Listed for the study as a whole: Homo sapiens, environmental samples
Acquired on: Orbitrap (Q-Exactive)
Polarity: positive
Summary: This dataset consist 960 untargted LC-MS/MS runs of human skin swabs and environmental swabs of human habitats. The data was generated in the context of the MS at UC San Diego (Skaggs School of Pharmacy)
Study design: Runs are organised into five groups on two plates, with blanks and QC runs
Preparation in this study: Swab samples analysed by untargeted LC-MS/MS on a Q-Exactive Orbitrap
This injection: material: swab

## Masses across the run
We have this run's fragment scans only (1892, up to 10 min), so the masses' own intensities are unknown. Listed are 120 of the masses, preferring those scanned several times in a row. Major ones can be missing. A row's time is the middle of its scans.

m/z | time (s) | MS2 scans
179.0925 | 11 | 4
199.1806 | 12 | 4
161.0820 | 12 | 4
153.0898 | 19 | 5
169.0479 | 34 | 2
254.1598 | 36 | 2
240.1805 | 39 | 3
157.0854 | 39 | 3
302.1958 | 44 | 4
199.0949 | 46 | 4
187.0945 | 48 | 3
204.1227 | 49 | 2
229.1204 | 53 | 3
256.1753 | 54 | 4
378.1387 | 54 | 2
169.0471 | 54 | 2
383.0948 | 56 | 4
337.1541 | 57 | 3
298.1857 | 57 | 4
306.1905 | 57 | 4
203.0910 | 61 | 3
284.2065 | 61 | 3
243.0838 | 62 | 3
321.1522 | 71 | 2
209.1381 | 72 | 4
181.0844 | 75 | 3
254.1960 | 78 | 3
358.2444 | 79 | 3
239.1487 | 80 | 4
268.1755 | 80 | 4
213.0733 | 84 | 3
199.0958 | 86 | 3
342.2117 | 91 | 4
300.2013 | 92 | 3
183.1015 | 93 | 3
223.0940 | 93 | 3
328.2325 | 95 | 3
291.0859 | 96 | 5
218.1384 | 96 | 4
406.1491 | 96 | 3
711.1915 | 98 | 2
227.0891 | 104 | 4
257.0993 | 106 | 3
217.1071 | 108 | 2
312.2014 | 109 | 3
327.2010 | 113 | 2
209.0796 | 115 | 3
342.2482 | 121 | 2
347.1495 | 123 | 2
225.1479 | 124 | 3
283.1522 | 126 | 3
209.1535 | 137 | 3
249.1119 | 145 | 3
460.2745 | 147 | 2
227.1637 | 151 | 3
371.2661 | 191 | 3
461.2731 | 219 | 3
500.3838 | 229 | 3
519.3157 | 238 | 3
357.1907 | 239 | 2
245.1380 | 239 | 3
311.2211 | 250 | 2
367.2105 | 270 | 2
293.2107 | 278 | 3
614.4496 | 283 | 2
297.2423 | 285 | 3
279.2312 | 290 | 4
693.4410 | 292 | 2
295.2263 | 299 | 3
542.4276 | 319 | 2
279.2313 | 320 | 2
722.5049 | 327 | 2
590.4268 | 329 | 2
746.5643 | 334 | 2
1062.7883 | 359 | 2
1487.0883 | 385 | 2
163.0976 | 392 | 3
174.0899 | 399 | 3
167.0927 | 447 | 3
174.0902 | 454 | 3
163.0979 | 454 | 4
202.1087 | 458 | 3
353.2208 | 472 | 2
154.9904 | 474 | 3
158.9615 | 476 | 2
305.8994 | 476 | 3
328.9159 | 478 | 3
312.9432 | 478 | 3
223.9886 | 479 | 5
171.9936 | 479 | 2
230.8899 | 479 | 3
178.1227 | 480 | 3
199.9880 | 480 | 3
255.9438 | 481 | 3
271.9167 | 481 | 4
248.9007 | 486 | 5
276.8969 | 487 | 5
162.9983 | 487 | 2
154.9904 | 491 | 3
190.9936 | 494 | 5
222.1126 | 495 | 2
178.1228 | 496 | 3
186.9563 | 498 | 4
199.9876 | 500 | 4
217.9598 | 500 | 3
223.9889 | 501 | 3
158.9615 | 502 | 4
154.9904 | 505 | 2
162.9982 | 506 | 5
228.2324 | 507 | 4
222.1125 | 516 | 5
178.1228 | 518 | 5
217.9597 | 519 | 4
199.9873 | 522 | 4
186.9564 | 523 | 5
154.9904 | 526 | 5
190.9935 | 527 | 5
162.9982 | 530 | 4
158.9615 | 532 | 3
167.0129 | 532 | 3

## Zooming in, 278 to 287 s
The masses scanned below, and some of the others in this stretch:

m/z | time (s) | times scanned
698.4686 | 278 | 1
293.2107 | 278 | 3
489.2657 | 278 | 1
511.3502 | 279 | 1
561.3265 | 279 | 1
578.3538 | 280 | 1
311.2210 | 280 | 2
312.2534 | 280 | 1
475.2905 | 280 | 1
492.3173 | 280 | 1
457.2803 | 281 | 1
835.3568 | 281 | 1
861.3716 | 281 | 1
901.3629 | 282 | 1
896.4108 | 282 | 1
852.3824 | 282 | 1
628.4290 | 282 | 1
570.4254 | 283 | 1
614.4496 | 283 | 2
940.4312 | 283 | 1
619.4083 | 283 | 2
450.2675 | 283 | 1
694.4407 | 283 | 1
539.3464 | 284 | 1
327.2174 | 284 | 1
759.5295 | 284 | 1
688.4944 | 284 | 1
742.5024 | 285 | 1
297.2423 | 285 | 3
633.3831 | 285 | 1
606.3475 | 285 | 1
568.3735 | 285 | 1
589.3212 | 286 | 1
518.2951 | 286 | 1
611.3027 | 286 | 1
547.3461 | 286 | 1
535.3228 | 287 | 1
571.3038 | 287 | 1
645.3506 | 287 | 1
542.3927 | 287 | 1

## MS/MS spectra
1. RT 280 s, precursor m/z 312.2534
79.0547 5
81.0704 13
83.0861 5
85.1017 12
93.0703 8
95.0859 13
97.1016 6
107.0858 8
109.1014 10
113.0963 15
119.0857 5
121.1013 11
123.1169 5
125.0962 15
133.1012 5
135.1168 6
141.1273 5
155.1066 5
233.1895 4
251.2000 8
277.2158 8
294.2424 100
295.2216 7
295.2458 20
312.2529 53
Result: The ion is C18H34NO3+. Estimated probability 1.00.
Annotated peaks:
  m/z 312.2529 C18H34NO3+ (precursor)
  m/z 294.2424 C18H32NO2+
  m/z 277.2158 C18H29O2+
  m/z 251.2000 C16H27O2+
  m/z 233.1895 C16H25O+
  m/z 155.1066 C9H15O2+
  m/z 141.1273 C9H17O+
  m/z 135.1168 C10H15+
  m/z 125.0962 C8H13O+
  m/z 123.1169 C9H15+
  m/z 121.1013 C9H13+
  m/z 119.0857 C9H11+
  m/z 113.0963 C7H13O+
  m/z 109.1014 C8H13+
  m/z 107.0858 C8H11+
  m/z 97.1016 C7H13+
  m/z 95.0859 C7H11+
  m/z 93.0703 C7H9+
  m/z 85.1017 C6H13+
  m/z 83.0861 C6H11+
  m/z 81.0704 C6H9+
  m/z 79.0547 C6H7+

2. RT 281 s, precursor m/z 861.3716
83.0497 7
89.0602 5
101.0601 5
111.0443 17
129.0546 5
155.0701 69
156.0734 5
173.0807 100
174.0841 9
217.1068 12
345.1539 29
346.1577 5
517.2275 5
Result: Fragments with one fitting formula: 111.0443 C6H7O2+, 101.0601 C5H9O2+, 89.0602 C4H9O2+, 83.0497 C5H7O+. No confident formula. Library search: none.

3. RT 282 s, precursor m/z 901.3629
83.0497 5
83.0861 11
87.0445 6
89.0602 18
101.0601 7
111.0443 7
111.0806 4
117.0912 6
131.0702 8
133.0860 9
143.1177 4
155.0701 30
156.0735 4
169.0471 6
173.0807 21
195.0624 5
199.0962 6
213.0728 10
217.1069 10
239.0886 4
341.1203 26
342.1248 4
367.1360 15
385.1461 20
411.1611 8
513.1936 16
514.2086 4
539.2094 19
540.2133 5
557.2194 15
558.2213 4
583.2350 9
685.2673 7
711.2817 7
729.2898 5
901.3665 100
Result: Fragments with one fitting formula: 117.0912 C6H13O2+, 111.0806 C7H11O+, 111.0443 C6H7O2+, 101.0601 C5H9O2+, 89.0602 C4H9O2+, 87.0445 C4H7O2+, 83.0861 C6H11+, 83.0497 C5H7O+. No confident formula. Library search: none.

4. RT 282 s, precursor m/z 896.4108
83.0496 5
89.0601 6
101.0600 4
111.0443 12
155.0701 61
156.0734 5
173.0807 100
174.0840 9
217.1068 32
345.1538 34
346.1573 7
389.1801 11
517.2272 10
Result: Fragments with one fitting formula: 111.0443 C6H7O2+, 89.0601 C4H9O2+. No confident formula. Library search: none.

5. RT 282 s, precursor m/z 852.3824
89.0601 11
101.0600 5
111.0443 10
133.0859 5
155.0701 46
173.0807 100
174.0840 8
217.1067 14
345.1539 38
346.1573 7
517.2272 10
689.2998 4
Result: Fragments with one fitting formula: 111.0443 C6H7O2+, 101.0600 C5H9O2+, 89.0601 C4H9O2+. No confident formula. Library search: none.

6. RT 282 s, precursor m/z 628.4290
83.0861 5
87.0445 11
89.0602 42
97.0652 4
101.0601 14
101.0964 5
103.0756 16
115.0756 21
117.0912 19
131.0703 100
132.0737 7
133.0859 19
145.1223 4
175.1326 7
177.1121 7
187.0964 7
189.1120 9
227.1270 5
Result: Tentative composition C30H62NO12+. This ion alone may not settle the call. Estimated probability 0.52.
Annotated peaks:
  m/z 227.1270 C12H19O4+
  m/z 189.1120 C9H17O4+
  m/z 187.0964 C9H15O4+
  m/z 175.1326 C9H19O3+
  m/z 145.1223 C8H17O2+
  m/z 131.0703 C6H11O3+
  m/z 117.0912 C6H13O2+
  m/z 115.0756 C6H11O2+
  m/z 103.0756 C5H11O2+
  m/z 101.0964 C6H13O+
  m/z 101.0601 C5H9O2+
  m/z 97.0652 C6H9O+
  m/z 89.0602 C4H9O2+
  m/z 87.0445 C4H7O2+
  m/z 83.0861 C6H11+

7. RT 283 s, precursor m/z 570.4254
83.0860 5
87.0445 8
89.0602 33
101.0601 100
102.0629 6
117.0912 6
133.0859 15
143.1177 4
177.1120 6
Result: Fragments with one fitting formula: 117.0912 C6H13O2+, 101.0601 C5H9O2+, 89.0602 C4H9O2+, 87.0445 C4H7O2+, 83.0860 C6H11+. No confident formula. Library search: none.

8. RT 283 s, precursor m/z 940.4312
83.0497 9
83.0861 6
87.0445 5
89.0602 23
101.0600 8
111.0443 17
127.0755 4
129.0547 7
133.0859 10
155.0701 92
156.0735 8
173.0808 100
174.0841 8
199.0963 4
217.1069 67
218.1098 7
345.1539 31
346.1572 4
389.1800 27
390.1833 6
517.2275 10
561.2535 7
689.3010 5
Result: Fragments with one fitting formula: 111.0443 C6H7O2+, 101.0600 C5H9O2+, 89.0602 C4H9O2+, 87.0445 C4H7O2+, 83.0861 C6H11+, 83.0497 C5H7O+. No confident formula. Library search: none.

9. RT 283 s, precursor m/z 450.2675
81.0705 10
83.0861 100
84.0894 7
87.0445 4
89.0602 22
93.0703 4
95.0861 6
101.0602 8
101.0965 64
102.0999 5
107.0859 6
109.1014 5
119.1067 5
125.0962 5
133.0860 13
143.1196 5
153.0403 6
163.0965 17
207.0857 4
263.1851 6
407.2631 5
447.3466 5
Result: Tentative composition C21H40NO9+.
Annotated peaks:
  m/z 407.2631 C20H39O8+
  m/z 263.1851 C13H27O5+
  m/z 207.0857 C8H15O6+
  m/z 163.0965 C7H15O4+
  m/z 153.0403 C4H9O6+
  m/z 125.0962 C8H13O+
  m/z 119.1067 C6H15O2+
  m/z 109.1014 C8H13+
  m/z 107.0859 C8H11+
  m/z 101.0965 C6H13O+
  m/z 101.0602 C5H9O2+
  m/z 95.0861 C7H11+
  m/z 93.0703 C7H9+
  m/z 89.0602 C4H9O2+
  m/z 87.0445 C4H7O2+
  m/z 83.0861 C6H11+
  m/z 81.0705 C6H9+

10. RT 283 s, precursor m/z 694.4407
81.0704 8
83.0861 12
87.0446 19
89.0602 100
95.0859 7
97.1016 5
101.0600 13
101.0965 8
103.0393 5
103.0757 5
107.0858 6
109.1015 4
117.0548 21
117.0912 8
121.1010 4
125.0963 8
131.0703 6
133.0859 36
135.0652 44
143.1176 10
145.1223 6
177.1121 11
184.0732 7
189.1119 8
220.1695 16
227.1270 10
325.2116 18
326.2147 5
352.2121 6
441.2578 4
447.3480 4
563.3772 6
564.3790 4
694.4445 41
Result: Fragments with one fitting formula: 131.0703 C6H11O3+, 125.0963 C8H13O+, 117.0912 C6H13O2+, 117.0548 C5H9O3+, 107.0858 C8H11+, 103.0757 C5H11O2+, 103.0393 C4H7O3+, 101.0965 C6H13O+, 101.0600 C5H9O2+, 95.0859 C7H11+, 89.0602 C4H9O2+, 87.0446 C4H7O2+, 83.0861 C6H11+, 81.0704 C6H9+. No confident formula. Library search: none.

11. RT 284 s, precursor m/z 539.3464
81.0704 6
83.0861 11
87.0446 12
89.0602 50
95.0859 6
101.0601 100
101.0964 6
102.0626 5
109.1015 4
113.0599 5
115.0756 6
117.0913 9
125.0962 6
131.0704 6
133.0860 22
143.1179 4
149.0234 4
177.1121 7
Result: Fragments with one fitting formula: 131.0704 C6H11O3+, 125.0962 C8H13O+, 117.0913 C6H13O2+, 115.0756 C6H11O2+, 113.0599 C6H9O2+, 101.0964 C6H13O+, 101.0601 C5H9O2+, 95.0859 C7H11+, 89.0602 C4H9O2+, 87.0446 C4H7O2+, 83.0861 C6H11+, 81.0704 C6H9+. No confident formula. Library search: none.

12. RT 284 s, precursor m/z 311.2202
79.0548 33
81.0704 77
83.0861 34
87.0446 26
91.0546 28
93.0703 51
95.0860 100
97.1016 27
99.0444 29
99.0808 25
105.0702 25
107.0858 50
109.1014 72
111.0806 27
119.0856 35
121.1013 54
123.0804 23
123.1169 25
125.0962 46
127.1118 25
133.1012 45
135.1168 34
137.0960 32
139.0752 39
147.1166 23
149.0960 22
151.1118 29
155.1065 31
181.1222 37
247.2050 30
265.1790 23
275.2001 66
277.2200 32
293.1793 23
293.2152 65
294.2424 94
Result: Tentative composition C18H31O4+. Estimated probability 0.84.
Annotated peaks:
  m/z 275.2001 C18H27O2+
  m/z 265.1790 C16H25O3+
  m/z 247.2050 C17H27O+
  m/z 181.1222 C11H17O2+
  m/z 155.1065 C9H15O2+
  m/z 151.1118 C10H15O+
  m/z 149.0960 C10H13O+
  m/z 147.1166 C11H15+
  m/z 139.0752 C8H11O2+
  m/z 137.0960 C9H13O+
  m/z 135.1168 C10H15+
  m/z 127.1118 C8H15O+
  m/z 125.0962 C8H13O+
  m/z 123.1169 C9H15+
  m/z 123.0804 C8H11O+
  m/z 121.1013 C9H13+
  m/z 119.0856 C9H11+
  m/z 111.0806 C7H11O+
  m/z 109.1014 C8H13+
  m/z 107.0858 C8H11+
  m/z 105.0702 C8H9+
  m/z 99.0808 C6H11O+
  m/z 99.0444 C5H7O2+
  m/z 97.1016 C7H13+
  m/z 95.0860 C7H11+
  m/z 93.0703 C7H9+
  m/z 91.0546 C7H7+
  m/z 87.0446 C4H7O2+
  m/z 83.0861 C6H11+
  m/z 81.0704 C6H9+
  m/z 79.0548 C6H7+

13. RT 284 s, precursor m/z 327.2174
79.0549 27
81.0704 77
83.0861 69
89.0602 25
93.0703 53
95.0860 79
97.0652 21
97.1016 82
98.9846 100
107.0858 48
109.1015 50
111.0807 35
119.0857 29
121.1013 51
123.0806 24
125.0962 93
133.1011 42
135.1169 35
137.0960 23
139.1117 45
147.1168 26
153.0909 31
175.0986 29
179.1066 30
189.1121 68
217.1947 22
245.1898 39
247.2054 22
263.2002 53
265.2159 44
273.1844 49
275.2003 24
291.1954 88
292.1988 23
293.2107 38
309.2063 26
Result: Tentative composition C18H31O5+. Estimated probability 0.82.
Annotated peaks:
  m/z 309.2063 C18H29O4+
  m/z 291.1954 C18H27O3+
  m/z 273.1844 C18H25O2+
  m/z 265.2159 C17H29O2+
  m/z 263.2002 C17H27O2+
  m/z 247.2054 C17H27O+
  m/z 245.1898 C17H25O+
  m/z 217.1947 C16H25+
  m/z 189.1121 C9H17O4+
  m/z 179.1066 C11H15O2+
  m/z 153.0909 C9H13O2+
  m/z 147.1168 C11H15+
  m/z 139.1117 C9H15O+
  m/z 137.0960 C9H13O+
  m/z 135.1169 C10H15+
  m/z 125.0962 C8H13O+
  m/z 123.0806 C8H11O+
  m/z 121.1013 C9H13+
  m/z 119.0857 C9H11+
  m/z 111.0807 C7H11O+
  m/z 109.1015 C8H13+
  m/z 107.0858 C8H11+
  m/z 97.1016 C7H13+
  m/z 97.0652 C6H9O+
  m/z 95.0860 C7H11+
  m/z 93.0703 C7H9+
  m/z 83.0861 C6H11+
  m/z 81.0704 C6H9+
  m/z 79.0549 C6H7+

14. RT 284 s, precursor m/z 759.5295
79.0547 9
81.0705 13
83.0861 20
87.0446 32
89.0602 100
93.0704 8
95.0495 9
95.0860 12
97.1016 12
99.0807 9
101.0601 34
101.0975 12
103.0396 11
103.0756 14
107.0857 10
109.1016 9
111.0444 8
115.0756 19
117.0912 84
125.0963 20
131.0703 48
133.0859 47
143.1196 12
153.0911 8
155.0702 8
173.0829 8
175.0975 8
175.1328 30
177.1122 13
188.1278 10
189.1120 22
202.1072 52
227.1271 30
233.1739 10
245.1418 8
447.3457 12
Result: Fragments with one fitting formula: 131.0703 C6H11O3+, 125.0963 C8H13O+, 117.0912 C6H13O2+, 115.0756 C6H11O2+, 111.0444 C6H7O2+, 109.1016 C8H13+, 107.0857 C8H11+, 103.0756 C5H11O2+, 103.0396 C4H7O3+, 101.0601 C5H9O2+, 99.0807 C6H11O+, 97.1016 C7H13+, 95.0860 C7H11+, 95.0495 C6H7O+, 93.0704 C7H9+, 89.0602 C4H9O2+, 87.0446 C4H7O2+, 83.0861 C6H11+, 81.0705 C6H9+, 79.0547 C6H7+. No confident formula. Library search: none.

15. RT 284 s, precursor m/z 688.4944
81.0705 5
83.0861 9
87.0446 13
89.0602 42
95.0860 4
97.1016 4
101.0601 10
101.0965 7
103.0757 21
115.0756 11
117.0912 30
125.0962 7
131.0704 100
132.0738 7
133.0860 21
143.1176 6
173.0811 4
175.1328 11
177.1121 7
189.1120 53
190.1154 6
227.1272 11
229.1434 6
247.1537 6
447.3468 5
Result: Fragments with one fitting formula: 131.0704 C6H11O3+, 125.0962 C8H13O+, 117.0912 C6H13O2+, 115.0756 C6H11O2+, 103.0757 C5H11O2+, 101.0965 C6H13O+, 101.0601 C5H9O2+, 89.0602 C4H9O2+, 87.0446 C4H7O2+, 83.0861 C6H11+. No confident formula. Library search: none.

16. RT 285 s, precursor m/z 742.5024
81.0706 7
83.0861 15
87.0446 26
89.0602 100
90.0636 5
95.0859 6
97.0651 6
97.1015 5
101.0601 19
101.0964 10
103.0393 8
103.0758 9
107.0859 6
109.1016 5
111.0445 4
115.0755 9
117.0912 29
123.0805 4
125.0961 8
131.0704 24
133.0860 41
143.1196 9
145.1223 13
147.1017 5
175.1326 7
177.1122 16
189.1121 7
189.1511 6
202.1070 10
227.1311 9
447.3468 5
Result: Formula candidates: C40H73NO9P+, score 0.56. If right, neutral C40H72NO9P, [M+H]+. If C40H73NO9P+: assigned ions: 447.3468 C28H47O4+, 202.1070 C9H16NO4+, 189.1121 C9H17O4+, 175.1326 C9H19O3+, 147.1017 C7H15O3+, 145.1223 C8H17O2+, 131.0704 C6H11O3+, 125.0961 C8H13O+, 123.0805 C8H11O+, 117.0912 C6H13O2+, 115.0755 C6H11O2+, 111.0445 C6H7O2+, 109.1016 C8H13+, 107.0859 C8H11+, 103.0758 C5H11O2+, 103.0393 C4H7O3+, 101.0964 C6H13O+, 101.0601 C5H9O2+, 97.1015 C7H13+, 97.0651 C6H9O+, 95.0859 C7H11+, 87.0446 C4H7O2+, 83.0861 C6H11+, 81.0706 C6H9+. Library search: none.

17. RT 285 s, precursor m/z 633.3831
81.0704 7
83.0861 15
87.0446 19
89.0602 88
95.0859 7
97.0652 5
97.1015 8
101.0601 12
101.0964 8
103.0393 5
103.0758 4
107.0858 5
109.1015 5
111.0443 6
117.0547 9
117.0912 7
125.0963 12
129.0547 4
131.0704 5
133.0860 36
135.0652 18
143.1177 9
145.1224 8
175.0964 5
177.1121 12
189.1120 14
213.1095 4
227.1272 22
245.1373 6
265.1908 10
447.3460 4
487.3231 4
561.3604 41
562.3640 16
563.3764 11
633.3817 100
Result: Fragments with one fitting formula: 131.0704 C6H11O3+, 129.0547 C6H9O3+, 125.0963 C8H13O+, 117.0912 C6H13O2+, 117.0547 C5H9O3+, 111.0443 C6H7O2+, 109.1015 C8H13+, 107.0858 C8H11+, 103.0393 C4H7O3+, 101.0964 C6H13O+, 101.0601 C5H9O2+, 97.1015 C7H13+, 97.0652 C6H9O+, 95.0859 C7H11+, 89.0602 C4H9O2+, 87.0446 C4H7O2+, 83.0861 C6H11+, 81.0704 C6H9+. No confident formula. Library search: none.

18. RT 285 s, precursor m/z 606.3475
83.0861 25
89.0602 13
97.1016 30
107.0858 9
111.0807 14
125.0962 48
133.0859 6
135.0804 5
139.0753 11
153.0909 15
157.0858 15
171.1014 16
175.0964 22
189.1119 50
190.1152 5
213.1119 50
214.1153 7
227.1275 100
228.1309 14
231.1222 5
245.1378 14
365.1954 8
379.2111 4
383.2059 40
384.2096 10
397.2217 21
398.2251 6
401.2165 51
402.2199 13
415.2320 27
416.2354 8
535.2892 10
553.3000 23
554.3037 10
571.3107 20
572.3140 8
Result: Tentative composition C29H52NO12+.
Annotated peaks:
  m/z 571.3107 C29H47O11+
  m/z 553.3000 C29H45O10+
  m/z 535.2892 C29H43O9+
  m/z 415.2320 C21H35O8+
  m/z 401.2165 C20H33O8+
  m/z 397.2217 C21H33O7+
  m/z 383.2059 C20H31O7+
  m/z 245.1378 C12H21O5+
  m/z 231.1222 C11H19O5+
  m/z 227.1275 C12H19O4+
  m/z 213.1119 C11H17O4+
  m/z 189.1119 C9H17O4+
  m/z 175.0964 C8H15O4+
  m/z 171.1014 C9H15O3+
  m/z 157.0858 C8H13O3+
  m/z 153.0909 C9H13O2+
  m/z 139.0753 C8H11O2+
  m/z 135.0804 C9H11O+
  m/z 125.0962 C8H13O+
  m/z 111.0807 C7H11O+
  m/z 107.0858 C8H11+
  m/z 97.1016 C7H13+
  m/z 89.0602 C4H9O2+
  m/z 83.0861 C6H11+

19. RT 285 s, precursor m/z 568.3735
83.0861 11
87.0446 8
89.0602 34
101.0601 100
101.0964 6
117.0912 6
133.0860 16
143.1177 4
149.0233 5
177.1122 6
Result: Fragments with one fitting formula: 117.0912 C6H13O2+, 101.0964 C6H13O+, 101.0601 C5H9O2+, 89.0602 C4H9O2+, 87.0446 C4H7O2+, 83.0861 C6H11+. No confident formula. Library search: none.

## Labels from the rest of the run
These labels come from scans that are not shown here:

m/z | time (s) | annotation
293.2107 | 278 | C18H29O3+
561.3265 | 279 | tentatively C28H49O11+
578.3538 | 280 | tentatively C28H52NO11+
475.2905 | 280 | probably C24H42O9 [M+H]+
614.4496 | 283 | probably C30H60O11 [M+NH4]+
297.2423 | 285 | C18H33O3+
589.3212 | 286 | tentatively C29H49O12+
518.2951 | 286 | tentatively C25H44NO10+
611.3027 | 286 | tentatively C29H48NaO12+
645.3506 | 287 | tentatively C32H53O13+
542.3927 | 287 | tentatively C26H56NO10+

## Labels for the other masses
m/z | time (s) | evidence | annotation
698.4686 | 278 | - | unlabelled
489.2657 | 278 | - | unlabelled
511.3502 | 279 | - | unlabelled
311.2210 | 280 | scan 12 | tentatively C18H31O4+
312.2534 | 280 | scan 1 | C18H34NO3+
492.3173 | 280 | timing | probably [M+NH4]+ of the molecule that gives 475.2905 (C24H42O9)
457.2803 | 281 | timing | probably [M+H-H2O]+ of the molecule that gives 475.2905 (C24H42O9)
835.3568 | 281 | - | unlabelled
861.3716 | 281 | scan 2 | unlabelled
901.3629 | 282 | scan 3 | unlabelled
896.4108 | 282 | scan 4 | unlabelled
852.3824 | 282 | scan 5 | unlabelled
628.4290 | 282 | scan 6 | tentatively C30H62NO12+
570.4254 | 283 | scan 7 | unlabelled
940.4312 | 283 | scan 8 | unlabelled
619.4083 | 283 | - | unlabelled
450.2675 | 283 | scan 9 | tentatively C21H40NO9+
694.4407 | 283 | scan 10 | unlabelled
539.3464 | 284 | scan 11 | unlabelled
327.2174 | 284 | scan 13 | tentatively C18H31O5+
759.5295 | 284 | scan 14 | unlabelled
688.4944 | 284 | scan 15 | unlabelled
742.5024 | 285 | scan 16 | unlabelled
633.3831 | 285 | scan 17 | unlabelled
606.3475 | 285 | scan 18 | tentatively C29H52NO12+
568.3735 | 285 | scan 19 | unlabelled
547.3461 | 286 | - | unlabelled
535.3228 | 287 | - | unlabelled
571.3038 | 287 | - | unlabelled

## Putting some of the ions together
- At 280 s, 3 masses probably come from one molecule, C24H42O9: 475.2905 [M+H]+, 492.3173 [M+NH4]+ and 457.2803 [M+H-H2O]+.